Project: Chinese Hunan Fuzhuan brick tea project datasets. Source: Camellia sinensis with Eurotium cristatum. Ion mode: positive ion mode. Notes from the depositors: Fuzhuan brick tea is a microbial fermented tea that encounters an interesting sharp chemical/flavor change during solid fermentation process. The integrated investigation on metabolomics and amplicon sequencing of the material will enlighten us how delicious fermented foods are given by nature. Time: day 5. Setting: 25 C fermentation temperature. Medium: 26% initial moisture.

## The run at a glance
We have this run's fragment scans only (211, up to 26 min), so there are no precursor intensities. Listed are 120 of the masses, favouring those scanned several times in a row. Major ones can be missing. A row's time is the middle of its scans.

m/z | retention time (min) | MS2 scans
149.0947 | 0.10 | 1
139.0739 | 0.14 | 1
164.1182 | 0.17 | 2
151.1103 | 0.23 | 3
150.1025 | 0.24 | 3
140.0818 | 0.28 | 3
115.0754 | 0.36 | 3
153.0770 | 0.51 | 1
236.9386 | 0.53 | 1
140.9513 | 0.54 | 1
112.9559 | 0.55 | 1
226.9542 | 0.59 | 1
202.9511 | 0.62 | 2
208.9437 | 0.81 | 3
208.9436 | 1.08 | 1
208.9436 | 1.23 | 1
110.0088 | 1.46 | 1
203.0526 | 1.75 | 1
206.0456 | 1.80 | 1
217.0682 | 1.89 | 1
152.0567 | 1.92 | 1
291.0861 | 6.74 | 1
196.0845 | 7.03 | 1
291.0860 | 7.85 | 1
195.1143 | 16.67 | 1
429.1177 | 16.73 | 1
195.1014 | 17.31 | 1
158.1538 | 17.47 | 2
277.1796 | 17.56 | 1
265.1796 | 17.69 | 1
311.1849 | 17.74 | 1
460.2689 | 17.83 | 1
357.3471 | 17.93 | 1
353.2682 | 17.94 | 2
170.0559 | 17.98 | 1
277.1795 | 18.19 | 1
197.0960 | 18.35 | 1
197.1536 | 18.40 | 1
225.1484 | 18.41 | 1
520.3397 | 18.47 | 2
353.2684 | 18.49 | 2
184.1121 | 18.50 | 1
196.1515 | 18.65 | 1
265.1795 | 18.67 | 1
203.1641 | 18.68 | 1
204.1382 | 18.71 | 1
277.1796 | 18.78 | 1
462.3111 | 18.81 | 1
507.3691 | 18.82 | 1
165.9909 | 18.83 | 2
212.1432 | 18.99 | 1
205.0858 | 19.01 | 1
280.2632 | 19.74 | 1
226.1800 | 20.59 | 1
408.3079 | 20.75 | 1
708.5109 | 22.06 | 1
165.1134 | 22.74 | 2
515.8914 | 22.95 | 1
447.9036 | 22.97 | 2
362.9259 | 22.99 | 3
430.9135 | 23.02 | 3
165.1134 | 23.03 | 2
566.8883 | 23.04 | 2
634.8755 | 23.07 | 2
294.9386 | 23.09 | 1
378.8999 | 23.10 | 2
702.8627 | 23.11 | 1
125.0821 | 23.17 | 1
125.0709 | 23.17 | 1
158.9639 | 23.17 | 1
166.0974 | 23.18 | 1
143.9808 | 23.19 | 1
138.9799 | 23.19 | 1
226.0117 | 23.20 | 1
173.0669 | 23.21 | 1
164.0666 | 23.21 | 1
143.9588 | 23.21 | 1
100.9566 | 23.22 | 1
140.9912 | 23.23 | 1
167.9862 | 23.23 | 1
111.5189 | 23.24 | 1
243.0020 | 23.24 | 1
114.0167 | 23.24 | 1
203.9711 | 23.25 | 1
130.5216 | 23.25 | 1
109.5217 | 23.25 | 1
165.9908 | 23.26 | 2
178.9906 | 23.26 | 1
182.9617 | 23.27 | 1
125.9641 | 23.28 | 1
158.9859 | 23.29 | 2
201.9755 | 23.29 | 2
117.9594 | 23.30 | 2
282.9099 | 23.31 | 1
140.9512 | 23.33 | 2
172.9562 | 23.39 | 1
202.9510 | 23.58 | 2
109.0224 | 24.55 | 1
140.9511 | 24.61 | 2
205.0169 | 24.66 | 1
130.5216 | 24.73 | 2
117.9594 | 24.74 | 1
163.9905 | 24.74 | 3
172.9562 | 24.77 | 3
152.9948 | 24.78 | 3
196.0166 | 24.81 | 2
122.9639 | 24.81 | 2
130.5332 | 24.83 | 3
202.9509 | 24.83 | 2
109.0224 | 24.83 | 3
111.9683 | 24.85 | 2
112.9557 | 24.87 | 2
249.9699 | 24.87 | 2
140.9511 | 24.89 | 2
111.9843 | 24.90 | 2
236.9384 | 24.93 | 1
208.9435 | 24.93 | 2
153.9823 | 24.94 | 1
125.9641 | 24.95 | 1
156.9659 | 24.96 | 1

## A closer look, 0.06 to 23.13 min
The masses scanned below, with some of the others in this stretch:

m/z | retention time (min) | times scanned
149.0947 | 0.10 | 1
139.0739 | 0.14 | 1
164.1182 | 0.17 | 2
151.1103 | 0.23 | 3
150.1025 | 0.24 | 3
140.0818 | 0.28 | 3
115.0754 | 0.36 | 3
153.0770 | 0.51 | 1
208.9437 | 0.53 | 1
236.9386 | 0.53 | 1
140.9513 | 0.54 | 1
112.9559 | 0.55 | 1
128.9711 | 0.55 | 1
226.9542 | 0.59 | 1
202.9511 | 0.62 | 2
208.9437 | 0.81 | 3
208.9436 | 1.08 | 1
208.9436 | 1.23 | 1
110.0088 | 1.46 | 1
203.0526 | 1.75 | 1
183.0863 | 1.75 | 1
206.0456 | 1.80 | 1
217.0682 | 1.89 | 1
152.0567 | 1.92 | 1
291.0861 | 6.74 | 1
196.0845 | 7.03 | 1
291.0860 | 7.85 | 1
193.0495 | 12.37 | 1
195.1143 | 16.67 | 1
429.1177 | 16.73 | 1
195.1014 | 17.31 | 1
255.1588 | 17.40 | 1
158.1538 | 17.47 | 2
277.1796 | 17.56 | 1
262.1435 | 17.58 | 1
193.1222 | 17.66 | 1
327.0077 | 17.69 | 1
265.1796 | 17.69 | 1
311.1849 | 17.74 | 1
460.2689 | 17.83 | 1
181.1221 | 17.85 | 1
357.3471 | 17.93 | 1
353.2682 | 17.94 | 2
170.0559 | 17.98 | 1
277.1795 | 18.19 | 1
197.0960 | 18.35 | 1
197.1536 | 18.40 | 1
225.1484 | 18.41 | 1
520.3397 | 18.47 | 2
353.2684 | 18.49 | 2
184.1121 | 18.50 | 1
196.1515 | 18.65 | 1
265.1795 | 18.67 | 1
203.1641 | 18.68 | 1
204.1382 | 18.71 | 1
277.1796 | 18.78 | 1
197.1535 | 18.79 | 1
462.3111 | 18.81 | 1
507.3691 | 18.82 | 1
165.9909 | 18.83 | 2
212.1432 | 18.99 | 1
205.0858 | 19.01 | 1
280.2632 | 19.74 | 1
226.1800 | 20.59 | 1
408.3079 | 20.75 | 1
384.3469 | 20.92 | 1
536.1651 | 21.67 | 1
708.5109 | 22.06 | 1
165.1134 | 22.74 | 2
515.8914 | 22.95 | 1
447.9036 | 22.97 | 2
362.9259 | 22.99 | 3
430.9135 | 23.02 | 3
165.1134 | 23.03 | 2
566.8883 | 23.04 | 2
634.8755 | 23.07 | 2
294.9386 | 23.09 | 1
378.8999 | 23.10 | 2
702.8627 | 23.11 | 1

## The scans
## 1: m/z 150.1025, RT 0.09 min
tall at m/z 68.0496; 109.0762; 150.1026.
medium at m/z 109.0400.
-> Ion formula C8H12N3+; adduct and structure open. Confidence 0.93.
Annotated peaks: m/z 150.1026 C8H12N3+ precursor | m/z 109.0762 C6H9N2+ loss of C2H3N | m/z 68.0496 C4H6N+ loss of C4H6N2

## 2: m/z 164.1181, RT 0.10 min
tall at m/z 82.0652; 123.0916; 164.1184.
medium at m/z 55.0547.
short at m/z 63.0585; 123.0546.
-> Ion formula C9H14N3+; adduct and structure open. Confidence 1.00.
Annotated peaks: m/z 164.1184 C9H14N3+ precursor | m/z 123.0916 C7H11N2+ loss of C2H3N | m/z 82.0652 C5H8N+ loss of C4H6N2 | m/z 55.0547 C4H7+

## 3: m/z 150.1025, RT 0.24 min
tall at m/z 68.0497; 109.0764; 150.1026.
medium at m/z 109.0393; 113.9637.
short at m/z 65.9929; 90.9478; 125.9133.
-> Ion formula C8H12N3+; adduct and structure open. Confidence 0.93.
Annotated peaks: m/z 150.1026 C8H12N3+ precursor | m/z 109.0764 C6H9N2+ loss of C2H3N | m/z 68.0497 C4H6N+ loss of C4H6N2

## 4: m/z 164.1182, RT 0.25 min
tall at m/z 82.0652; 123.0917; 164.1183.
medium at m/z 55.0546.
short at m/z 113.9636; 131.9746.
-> Ion formula C9H14N3+; adduct and structure open. Confidence 1.00.
Annotated peaks: m/z 164.1183 C9H14N3+ precursor | m/z 123.0917 C7H11N2+ loss of C2H3N | m/z 82.0652 C5H8N+ loss of C4H6N2 | m/z 55.0546 C4H7+

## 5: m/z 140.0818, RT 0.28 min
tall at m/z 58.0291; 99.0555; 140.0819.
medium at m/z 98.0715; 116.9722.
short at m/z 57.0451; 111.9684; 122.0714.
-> Ion formula C6H10N3O+; adduct and structure open. Confidence 1.00.
Annotated peaks: m/z 140.0819 C6H10N3O+ precursor | m/z 122.0714 C6H8N3+ loss of H2O | m/z 99.0555 C4H7N2O+ loss of C2H3N | m/z 98.0715 C4H8N3+ loss of C2H2O | m/z 58.0291 C2H4NO+ loss of C4H6N2 | m/z 57.0451 C2H5N2+ loss of C4H5NO

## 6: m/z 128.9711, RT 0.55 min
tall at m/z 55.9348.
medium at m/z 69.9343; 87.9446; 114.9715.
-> Reads as inorganic or metal-containing ion. Confidence 0.80.

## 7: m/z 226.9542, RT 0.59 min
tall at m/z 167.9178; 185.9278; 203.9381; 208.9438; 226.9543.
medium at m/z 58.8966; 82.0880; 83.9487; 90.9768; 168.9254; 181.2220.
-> Reads as salt cluster ion. Confidence 0.80.

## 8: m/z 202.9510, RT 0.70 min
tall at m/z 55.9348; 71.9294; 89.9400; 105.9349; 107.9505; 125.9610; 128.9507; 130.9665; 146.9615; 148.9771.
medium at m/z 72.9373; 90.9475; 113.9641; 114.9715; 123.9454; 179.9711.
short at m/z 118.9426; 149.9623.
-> Reads as inorganic or metal-containing ion. Confidence 0.80.

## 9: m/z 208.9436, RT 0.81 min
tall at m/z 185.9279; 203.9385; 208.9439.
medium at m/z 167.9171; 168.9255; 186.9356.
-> Reads as inorganic or metal-containing ion. Confidence 0.80.

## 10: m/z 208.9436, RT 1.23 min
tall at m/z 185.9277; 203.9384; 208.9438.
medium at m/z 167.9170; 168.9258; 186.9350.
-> Reads as inorganic or metal-containing ion. Confidence 0.80.

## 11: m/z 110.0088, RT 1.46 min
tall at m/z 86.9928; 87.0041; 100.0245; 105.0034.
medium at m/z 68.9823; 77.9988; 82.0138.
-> Reads as magnesium adduct ion (MgC3H4NO2+). Confidence 0.83.

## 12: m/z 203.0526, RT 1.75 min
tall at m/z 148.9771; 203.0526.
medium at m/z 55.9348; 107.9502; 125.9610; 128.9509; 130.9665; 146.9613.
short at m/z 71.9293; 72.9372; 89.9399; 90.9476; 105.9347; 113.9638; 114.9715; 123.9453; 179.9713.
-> Reads as inorganic or metal-containing ion. Confidence 0.80.

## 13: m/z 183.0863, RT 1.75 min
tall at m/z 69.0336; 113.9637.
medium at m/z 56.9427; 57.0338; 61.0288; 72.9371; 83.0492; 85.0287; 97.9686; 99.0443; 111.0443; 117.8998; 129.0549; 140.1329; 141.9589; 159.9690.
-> [M+H]+ of C6H14O6; a weak lead is Mannitol, OCC(O)C(O)C(O)C(O)CO or something close to it. Confidence 0.64.
Annotated peaks: m/z 129.0549 C6H9O3+ loss of 3 H2O | m/z 111.0443 C6H7O2+ | m/z 99.0443 C5H7O2+ | m/z 85.0287 C4H5O2+ | m/z 83.0492 C5H7O+ | m/z 69.0336 C4H5O+ | m/z 61.0288 C2H5O2+ | m/z 57.0338 C3H5O+

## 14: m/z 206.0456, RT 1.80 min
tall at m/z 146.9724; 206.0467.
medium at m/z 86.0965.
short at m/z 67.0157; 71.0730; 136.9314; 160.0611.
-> Likely choline sulfate, C[N+](C)(C)CCOS(=O)(=O)[O-] (C5H13NO4S, [M+Na]+). Confidence 0.79. Likely class: Organic sulfuric acids and derivatives.
Candidates for C5H13NO4S [M+Na]+, with the chance of each: 0.79 choline sulfate, C[N+](C)(C)CCOS(=O)(=O)[O-] | 0.21 other
Annotated peaks: m/z 206.0467 C5H13NNaO4S+ precursor | m/z 146.9724 C2H4NaO4S+ loss of C3H9N | m/z 86.0965 C5H12N+ | m/z 67.0157 C2H4NaO+

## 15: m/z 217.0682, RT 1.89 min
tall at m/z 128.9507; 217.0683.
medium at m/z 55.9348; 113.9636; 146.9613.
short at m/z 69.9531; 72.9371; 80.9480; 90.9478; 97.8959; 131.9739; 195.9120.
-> Reads as inorganic or metal-containing ion. Confidence 0.80.

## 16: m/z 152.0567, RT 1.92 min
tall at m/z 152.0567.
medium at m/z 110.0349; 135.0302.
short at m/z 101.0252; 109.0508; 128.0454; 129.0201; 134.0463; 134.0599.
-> [M+H]+, C5H5N5O, c1(=O)nc(N)[nH]c2nc[nH]c12, guanine [level 2]. Class: Imidazopyrimidines.
Annotated peaks: m/z 152.0567 C5H6N5O+ precursor | m/z 135.0302 C5H3N4O+ loss of NH3 | m/z 134.0463 C5H4N5+ loss of H2O | m/z 110.0349 C4H4N3O+ loss of CH2N2 | m/z 109.0508 C4H5N4+ loss of HNCO

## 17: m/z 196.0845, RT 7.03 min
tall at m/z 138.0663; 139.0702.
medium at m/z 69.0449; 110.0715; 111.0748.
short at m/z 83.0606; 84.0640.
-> Not annotated.

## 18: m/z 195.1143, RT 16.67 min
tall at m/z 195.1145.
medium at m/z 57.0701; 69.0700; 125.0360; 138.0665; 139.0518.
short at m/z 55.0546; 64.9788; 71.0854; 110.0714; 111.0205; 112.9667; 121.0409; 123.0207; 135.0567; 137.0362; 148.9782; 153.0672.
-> Likely formula C8H19O3P ([M+H]+, ion C8H20O3P+). Confidence 0.99. Likely class: Organic phosphonic acids and derivatives.
Candidates for C8H19O3P [M+H]+, with the chance of each: 0.27 Octylphosphonic acid, CCCCCCCCP(=O)(O)O | 0.03 6-methylheptylphosphonic acid, CC(C)CCCCCP(=O)(O)O | 0.70 other
Annotated peaks: m/z 195.1145 C8H20O3P+ precursor | m/z 153.0672 C5H14O3P+ loss of C3H6 | m/z 139.0518 C4H12O3P+ loss of C4H8 | m/z 137.0362 C4H10O3P+ loss of C4H10 | m/z 125.0360 C3H10O3P+ loss of C5H10 | m/z 123.0207 C3H8O3P+ loss of C5H12 | m/z 111.0205 C2H8O3P+ loss of C6H12 | m/z 71.0854 C5H11+ | m/z 69.0700 C5H9+ | m/z 57.0701 C4H9+ | m/z 55.0546 C4H7+

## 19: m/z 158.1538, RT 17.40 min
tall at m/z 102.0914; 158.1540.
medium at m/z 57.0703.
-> Likely formula C9H19NO ([M+H]+, ion C9H20NO+). Confidence 0.93.
Candidates for C9H19NO [M+H]+, with the chance of each: 0.22 N-tert-butyl-2,2-dimethylpropanamide, CC(C)(C)NC(=O)C(C)(C)C | 0.04 N,N-dibutylformamide, CCCCN(C=O)CCCC | 0.03 3-tert-butyl-2-ethyl-1,3-oxazolidine, CCC1OCCN1C(C)(C)C | 0.71 other
Annotated peaks: m/z 158.1540 C9H20NO+ precursor | m/z 102.0914 C5H12NO+ loss of C4H8 | m/z 57.0703 C4H9+

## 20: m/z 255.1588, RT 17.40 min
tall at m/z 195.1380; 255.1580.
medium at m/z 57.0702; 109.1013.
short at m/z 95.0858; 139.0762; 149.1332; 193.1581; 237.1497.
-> Likely formula C14H22O4 ([M+H]+, ion C14H23O4+). Confidence 0.87.
Annotated peaks: m/z 255.1580 C14H23O4+ precursor | m/z 195.1380 C12H19O2+ loss of C2H4O2 | m/z 193.1581 C13H21O+ loss of CH2O3 | m/z 149.1332 C11H17+ | m/z 139.0762 C8H11O2+ | m/z 109.1013 C8H13+ | m/z 95.0858 C7H11+ | m/z 57.0702 C4H9+

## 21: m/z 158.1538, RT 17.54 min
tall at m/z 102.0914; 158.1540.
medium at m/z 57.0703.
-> Likely formula C9H19NO ([M+H]+, ion C9H20NO+). Confidence 0.82.
Annotated peaks: m/z 158.1540 C9H20NO+ precursor | m/z 102.0914 C5H12NO+ loss of C4H8 | m/z 57.0703 C4H9+

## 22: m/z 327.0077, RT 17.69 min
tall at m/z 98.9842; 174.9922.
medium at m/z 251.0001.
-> Best ion formula, uncertain: C9H19Cl3O4P+. Confidence 0.80.
Candidates for C9H18Cl3O4P [M+H]+, with the chance of each: 0.19 Tris(2-chloropropyl) phosphate, CC(Cl)COP(=O)(OCC(C)Cl)OCC(C)Cl | 0.17 Tris(1-chloro-2-propyl)phosphate, CC(CCl)OP(=O)(OC(C)CCl)OC(C)CCl | 0.06 bis(1-chloropropan-2-yl) 2-chloropropyl phosphate, CC(Cl)COP(=O)(OC(C)CCl)OC(C)CCl | 0.04 1-chloropropan-2-yl bis(2-chloropropyl) phosphate, CC(Cl)COP(=O)(OCC(C)Cl)OC(C)CCl | 0.04 Tris(3-chloropropyl) phosphate, O=P(OCCCCl)(OCCCCl)OCCCCl | 0.50 other

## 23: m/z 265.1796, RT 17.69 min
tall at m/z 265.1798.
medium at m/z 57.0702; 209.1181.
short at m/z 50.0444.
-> Likely formula C16H24O3 ([M+H]+, ion C16H25O3+). Confidence 0.88.
Candidates for C16H24O3 [M+H]+, with the chance of each: 0.35 Methyl 3,5-di-tert-butyl-4-hydroxybenzoate, COC(=O)c1cc(C(C)(C)C)c(O)c(C(C)(C)C)c1 | 0.04 CC(=O)c1c(O)c(C(C)(C)C)cc(C(C)(C)C)c1O | 0.03 CC(=O)c1cc(C(C)(C)C)c(O)c(C(C)(C)C)c1O (in silico) | 0.58 other
Annotated peaks: m/z 265.1798 C16H25O3+ precursor | m/z 209.1181 C12H17O3+ loss of C4H8 | m/z 57.0702 C4H9+

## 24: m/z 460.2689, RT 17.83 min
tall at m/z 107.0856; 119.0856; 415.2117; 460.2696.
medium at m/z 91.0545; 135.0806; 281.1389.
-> Losses from the precursor: C2H7N to 415.2117. Tentative formulas, best first: C26H38NO6+ 0.87. If C26H38NO6+: assigned product ions: 415.2117 C24H31O6+, 281.1389 C15H21O5+, 135.0806 C9H11O+, 119.0856 C9H11+, 107.0856 C8H11+, 91.0545 C7H7+.

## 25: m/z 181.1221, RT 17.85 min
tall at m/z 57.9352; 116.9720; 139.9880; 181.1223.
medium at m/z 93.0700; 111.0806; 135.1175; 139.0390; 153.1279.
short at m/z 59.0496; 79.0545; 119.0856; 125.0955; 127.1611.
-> Ion formula C11H17O2+; adduct and structure open. Some main peaks are unassigned, so the spectrum may be mixed.

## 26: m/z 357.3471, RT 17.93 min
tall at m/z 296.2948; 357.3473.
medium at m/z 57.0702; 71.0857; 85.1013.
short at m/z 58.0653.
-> Likely formula C21H44N2O2 ([M+H]+, ion C21H45N2O2+). Confidence 0.98.
Candidates for C21H44N2O2 [M+H]+, with the chance of each: 0.21 3-(hexadecanoylamino)-N,N-dimethylpropan-1-amine oxide, CCCCCCCCCCCCCCCC(=O)NCCC[N+](C)(C)[O-] | 0.03 N-[3-(2-hydroxyethylamino)propyl]hexadecanamide, CCCCCCCCCCCCCCCC(=O)NCCCNCCO | 0.76 other
Annotated peaks: m/z 357.3473 C21H45N2O2+ precursor | m/z 296.2948 C19H38NO+ loss of C2H7NO | m/z 85.1013 C6H13+ | m/z 71.0857 C5H11+ | m/z 58.0653 C3H8N+ | m/z 57.0702 C4H9+

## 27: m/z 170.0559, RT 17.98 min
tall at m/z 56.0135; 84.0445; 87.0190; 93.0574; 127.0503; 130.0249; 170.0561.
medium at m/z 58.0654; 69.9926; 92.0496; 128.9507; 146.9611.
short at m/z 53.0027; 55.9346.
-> Ion formula C6H8N3O3+; adduct and structure open. Confidence 1.00.
Annotated peaks: m/z 170.0561 C6H8N3O3+ precursor | m/z 130.0249 C3H4N3O3+ loss of C3H4 | m/z 127.0503 C5H7N2O2+ loss of HNCO | m/z 87.0190 C2H3N2O2+ loss of C4H5NO | m/z 84.0445 C4H6NO+ loss of C2H2N2O2 | m/z 69.9926 C2NO2+ | m/z 58.0654 C3H8N+ | m/z 56.0135 C2H2NO+ | m/z 53.0027 C3HO+

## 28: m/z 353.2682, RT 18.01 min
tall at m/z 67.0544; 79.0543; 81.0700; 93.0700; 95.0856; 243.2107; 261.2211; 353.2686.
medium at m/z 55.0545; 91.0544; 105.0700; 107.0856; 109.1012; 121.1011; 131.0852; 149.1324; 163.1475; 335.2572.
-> A weak lead: MG 18:3, C21H36O4, [M+H]+. Confidence 0.57.
Annotated peaks: m/z 353.2686 C21H37O4+ precursor | m/z 335.2572 C21H35O3+ loss of H2O | m/z 261.2211 C18H29O+ loss of C3H8O3 | m/z 243.2107 C18H27+ | m/z 163.1475 C12H19+ | m/z 149.1324 C11H17+ | m/z 131.0852 C10H11+ | m/z 121.1011 C9H13+ | m/z 109.1012 C8H13+ | m/z 107.0856 C8H11+ | m/z 105.0700 C8H9+ | m/z 95.0856 C7H11+ | m/z 93.0700 C7H9+ | m/z 91.0544 C7H7+ | m/z 81.0700 C6H9+ | m/z 79.0543 C6H7+ | m/z 67.0544 C5H7+ | m/z 55.0545 C4H7+

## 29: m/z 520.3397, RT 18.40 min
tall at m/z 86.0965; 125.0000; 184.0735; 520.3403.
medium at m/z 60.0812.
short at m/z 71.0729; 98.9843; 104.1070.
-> lysophosphatidylcholine; LPC 18:2; C26H50NO7P; [M+H]+.
Annotated peaks: m/z 520.3403 C26H51NO7P+ precursor | m/z 184.0735 C5H15NO4P+ | m/z 125.0000 C2H6O4P+ | m/z 104.1070 C5H14NO+ | m/z 98.9843 H4O4P+ | m/z 86.0965 C5H12N+ | m/z 60.0812 C3H10N+

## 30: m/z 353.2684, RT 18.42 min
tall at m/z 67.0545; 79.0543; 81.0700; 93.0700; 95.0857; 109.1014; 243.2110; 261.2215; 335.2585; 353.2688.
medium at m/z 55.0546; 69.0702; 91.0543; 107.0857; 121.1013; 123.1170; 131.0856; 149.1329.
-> A weak lead: MG 18:3, C21H36O4, [M+H]+. Confidence 0.57.
Annotated peaks: m/z 353.2688 C21H37O4+ precursor | m/z 335.2585 C21H35O3+ loss of H2O | m/z 261.2215 C18H29O+ loss of C3H8O3 | m/z 243.2110 C18H27+ | m/z 149.1329 C11H17+ | m/z 131.0856 C10H11+ | m/z 123.1170 C9H15+ | m/z 121.1013 C9H13+ | m/z 109.1014 C8H13+ | m/z 107.0857 C8H11+ | m/z 95.0857 C7H11+ | m/z 93.0700 C7H9+ | m/z 91.0543 C7H7+ | m/z 81.0700 C6H9+ | m/z 79.0543 C6H7+ | m/z 69.0702 C5H9+ | m/z 67.0545 C5H7+ | m/z 55.0546 C4H7+

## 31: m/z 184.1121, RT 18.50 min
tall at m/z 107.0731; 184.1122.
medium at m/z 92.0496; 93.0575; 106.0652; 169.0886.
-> [M+H]+ of C13H13N; a weak lead is 4-methyl-N-phenylaniline, Cc1ccc(Nc2ccccc2)cc1 or something close to it. Confidence 0.53.
Annotated peaks: m/z 184.1122 C13H14N+ precursor | m/z 169.0886 C12H11N+• | m/z 107.0731 C7H9N+• | m/z 106.0652 C7H8N+ loss of C6H6 | m/z 93.0575 C6H7N+• | m/z 92.0496 C6H6N+ loss of C7H8

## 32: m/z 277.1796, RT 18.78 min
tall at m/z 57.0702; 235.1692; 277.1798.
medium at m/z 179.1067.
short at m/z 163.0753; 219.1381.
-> Ion formula C17H25O3+; adduct and structure open. Confidence 0.99.
Annotated peaks: m/z 277.1798 C17H25O3+ precursor | m/z 235.1692 C15H23O2+ loss of C2H2O | m/z 219.1381 C14H19O2+ loss of C3H6O | m/z 179.1067 C11H15O2+ loss of C6H10O | m/z 163.0753 C10H11O2+ | m/z 57.0702 C4H9+

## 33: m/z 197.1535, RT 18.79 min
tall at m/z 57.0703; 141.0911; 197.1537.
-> Likely formula C12H20O2 ([M+H]+, ion C12H21O2+). Confidence 0.77.
Candidates for C12H20O2 [M+H]+, with the chance of each: 0.07 2,4,4-trimethyl-3-(2-methylpropoxy)cyclopent-2-en-1-one, CC1=C(OCC(C)C)C(C)(C)CC1=O | 0.05 butan-2-yl 6-methylcyclohex-3-ene-1-carboxylate, CCC(C)OC(=O)C1CC=CCC1C | 0.88 other
Annotated peaks: m/z 197.1537 C12H21O2+ precursor | m/z 141.0911 C8H13O2+ loss of C4H8 | m/z 57.0703 C4H9+

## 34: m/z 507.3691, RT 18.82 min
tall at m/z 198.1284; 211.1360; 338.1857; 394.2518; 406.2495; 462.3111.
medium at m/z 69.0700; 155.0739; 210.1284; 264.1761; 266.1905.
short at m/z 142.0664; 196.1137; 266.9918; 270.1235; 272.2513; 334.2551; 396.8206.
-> Losses from the precursor: C2H7N to 462.3111.

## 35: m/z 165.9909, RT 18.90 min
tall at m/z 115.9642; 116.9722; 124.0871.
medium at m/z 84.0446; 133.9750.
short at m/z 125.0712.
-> Not annotated.

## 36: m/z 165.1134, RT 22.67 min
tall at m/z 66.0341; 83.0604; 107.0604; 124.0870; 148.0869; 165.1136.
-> Ion formula C8H13N4+; adduct and structure open. Confidence 1.00.
Annotated peaks: m/z 165.1136 C8H13N4+ precursor | m/z 148.0869 C8H10N3+ loss of NH3 | m/z 124.0870 C6H10N3+ loss of C2H3N | m/z 107.0604 C6H7N2+ loss of C2H6N2 | m/z 83.0604 C4H7N2+ loss of C4H6N2 | m/z 66.0341 C4H4N+ loss of C4H9N3

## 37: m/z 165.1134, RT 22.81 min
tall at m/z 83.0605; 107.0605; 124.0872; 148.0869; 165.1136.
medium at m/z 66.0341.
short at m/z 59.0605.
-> Ion formula C8H13N4+; adduct and structure open. Confidence 1.00.
Annotated peaks: m/z 165.1136 C8H13N4+ precursor | m/z 148.0869 C8H10N3+ loss of NH3 | m/z 124.0872 C6H10N3+ loss of C2H3N | m/z 107.0605 C6H7N2+ loss of C2H6N2 | m/z 83.0605 C4H7N2+ loss of C4H6N2 | m/z 66.0341 C4H4N+ loss of C4H9N3 | m/z 59.0605 C2H7N2+

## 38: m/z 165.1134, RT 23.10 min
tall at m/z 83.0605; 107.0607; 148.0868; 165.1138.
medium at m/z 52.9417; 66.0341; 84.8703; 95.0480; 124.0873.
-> Ion formula C8H13N4+; adduct and structure open. Confidence 1.00.
Annotated peaks: m/z 165.1138 C8H13N4+ precursor | m/z 148.0868 C8H10N3+ loss of NH3 | m/z 124.0873 C6H10N3+ loss of C2H3N | m/z 107.0607 C6H7N2+ loss of C2H6N2 | m/z 83.0605 C4H7N2+ loss of C4H6N2 | m/z 66.0341 C4H4N+ loss of C4H9N3

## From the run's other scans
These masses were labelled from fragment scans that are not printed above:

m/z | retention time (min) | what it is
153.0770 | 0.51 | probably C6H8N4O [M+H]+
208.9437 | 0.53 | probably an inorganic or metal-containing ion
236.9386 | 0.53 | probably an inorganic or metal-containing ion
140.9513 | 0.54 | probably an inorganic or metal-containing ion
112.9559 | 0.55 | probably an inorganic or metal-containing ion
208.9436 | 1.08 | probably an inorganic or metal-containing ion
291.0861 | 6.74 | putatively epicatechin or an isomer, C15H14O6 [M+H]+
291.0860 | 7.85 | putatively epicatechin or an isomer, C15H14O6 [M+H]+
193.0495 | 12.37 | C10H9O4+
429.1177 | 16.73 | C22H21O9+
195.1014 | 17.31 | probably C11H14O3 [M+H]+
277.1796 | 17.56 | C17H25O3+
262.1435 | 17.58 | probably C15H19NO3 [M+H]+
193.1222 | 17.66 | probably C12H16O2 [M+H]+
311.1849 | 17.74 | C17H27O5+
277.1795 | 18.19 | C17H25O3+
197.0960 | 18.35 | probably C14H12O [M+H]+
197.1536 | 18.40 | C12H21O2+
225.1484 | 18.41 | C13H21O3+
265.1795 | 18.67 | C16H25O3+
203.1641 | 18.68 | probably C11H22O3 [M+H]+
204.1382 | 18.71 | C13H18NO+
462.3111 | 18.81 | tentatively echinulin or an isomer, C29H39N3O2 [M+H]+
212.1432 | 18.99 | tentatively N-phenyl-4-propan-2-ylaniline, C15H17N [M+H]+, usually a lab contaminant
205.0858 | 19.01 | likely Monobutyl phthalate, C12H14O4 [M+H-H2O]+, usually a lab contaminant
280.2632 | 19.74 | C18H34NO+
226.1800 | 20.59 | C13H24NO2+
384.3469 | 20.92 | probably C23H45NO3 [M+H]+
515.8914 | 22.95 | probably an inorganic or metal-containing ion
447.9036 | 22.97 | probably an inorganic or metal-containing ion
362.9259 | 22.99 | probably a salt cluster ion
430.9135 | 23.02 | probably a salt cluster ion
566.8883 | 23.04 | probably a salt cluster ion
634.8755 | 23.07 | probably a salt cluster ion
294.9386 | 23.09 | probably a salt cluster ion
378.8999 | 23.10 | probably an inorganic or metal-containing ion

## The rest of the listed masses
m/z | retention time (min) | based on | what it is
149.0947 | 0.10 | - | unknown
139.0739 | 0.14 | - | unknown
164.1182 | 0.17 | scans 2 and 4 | C9H14N3+
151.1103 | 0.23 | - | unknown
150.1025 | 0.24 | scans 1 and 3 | C8H12N3+
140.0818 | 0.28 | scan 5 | C6H10N3O+
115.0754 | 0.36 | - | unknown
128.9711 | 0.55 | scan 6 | probably an inorganic or metal-containing ion
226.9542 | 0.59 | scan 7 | probably a salt cluster ion
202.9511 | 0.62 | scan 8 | probably an inorganic or metal-containing ion
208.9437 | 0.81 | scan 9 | probably an inorganic or metal-containing ion
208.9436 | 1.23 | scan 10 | probably an inorganic or metal-containing ion
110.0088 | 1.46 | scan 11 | probably a magnesium adduct ion
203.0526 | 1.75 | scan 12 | probably an inorganic or metal-containing ion
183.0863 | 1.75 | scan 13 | tentatively Mannitol or an isomer, C6H14O6 [M+H]+
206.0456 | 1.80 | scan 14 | likely choline sulfate, C5H13NO4S [M+Na]+
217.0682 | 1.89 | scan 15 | probably an inorganic or metal-containing ion
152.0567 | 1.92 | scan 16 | putatively guanine, C5H5N5O [M+H]+
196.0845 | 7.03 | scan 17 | unknown
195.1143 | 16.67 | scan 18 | probably C8H19O3P [M+H]+
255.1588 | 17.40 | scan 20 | probably C14H22O4 [M+H]+
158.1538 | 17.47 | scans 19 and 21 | probably C9H19NO [M+H]+
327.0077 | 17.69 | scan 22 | tentatively C9H19Cl3O4P+
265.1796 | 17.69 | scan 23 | probably C16H24O3 [M+H]+
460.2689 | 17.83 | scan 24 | unknown
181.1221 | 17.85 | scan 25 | probably C11H17O2+ (the spectrum may be mixed)
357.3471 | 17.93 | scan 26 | probably C21H44N2O2 [M+H]+
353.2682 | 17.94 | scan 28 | tentatively MG 18:3, C21H36O4 [M+H]+
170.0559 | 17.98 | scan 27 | C6H8N3O3+
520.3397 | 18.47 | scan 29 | LPC 18:2, C26H50NO7P [M+H]+
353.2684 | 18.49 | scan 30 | tentatively MG 18:3, C21H36O4 [M+H]+
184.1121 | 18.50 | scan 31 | tentatively 4-methyl-N-phenylaniline or an isomer, C13H13N [M+H]+, usually a lab contaminant
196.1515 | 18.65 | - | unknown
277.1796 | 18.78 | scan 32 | C17H25O3+
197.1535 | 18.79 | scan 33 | probably C12H20O2 [M+H]+
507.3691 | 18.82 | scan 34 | unknown
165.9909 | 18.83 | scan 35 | unknown
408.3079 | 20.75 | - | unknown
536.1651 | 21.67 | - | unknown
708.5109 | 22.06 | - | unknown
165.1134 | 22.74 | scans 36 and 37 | C8H13N4+
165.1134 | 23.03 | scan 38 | C8H13N4+
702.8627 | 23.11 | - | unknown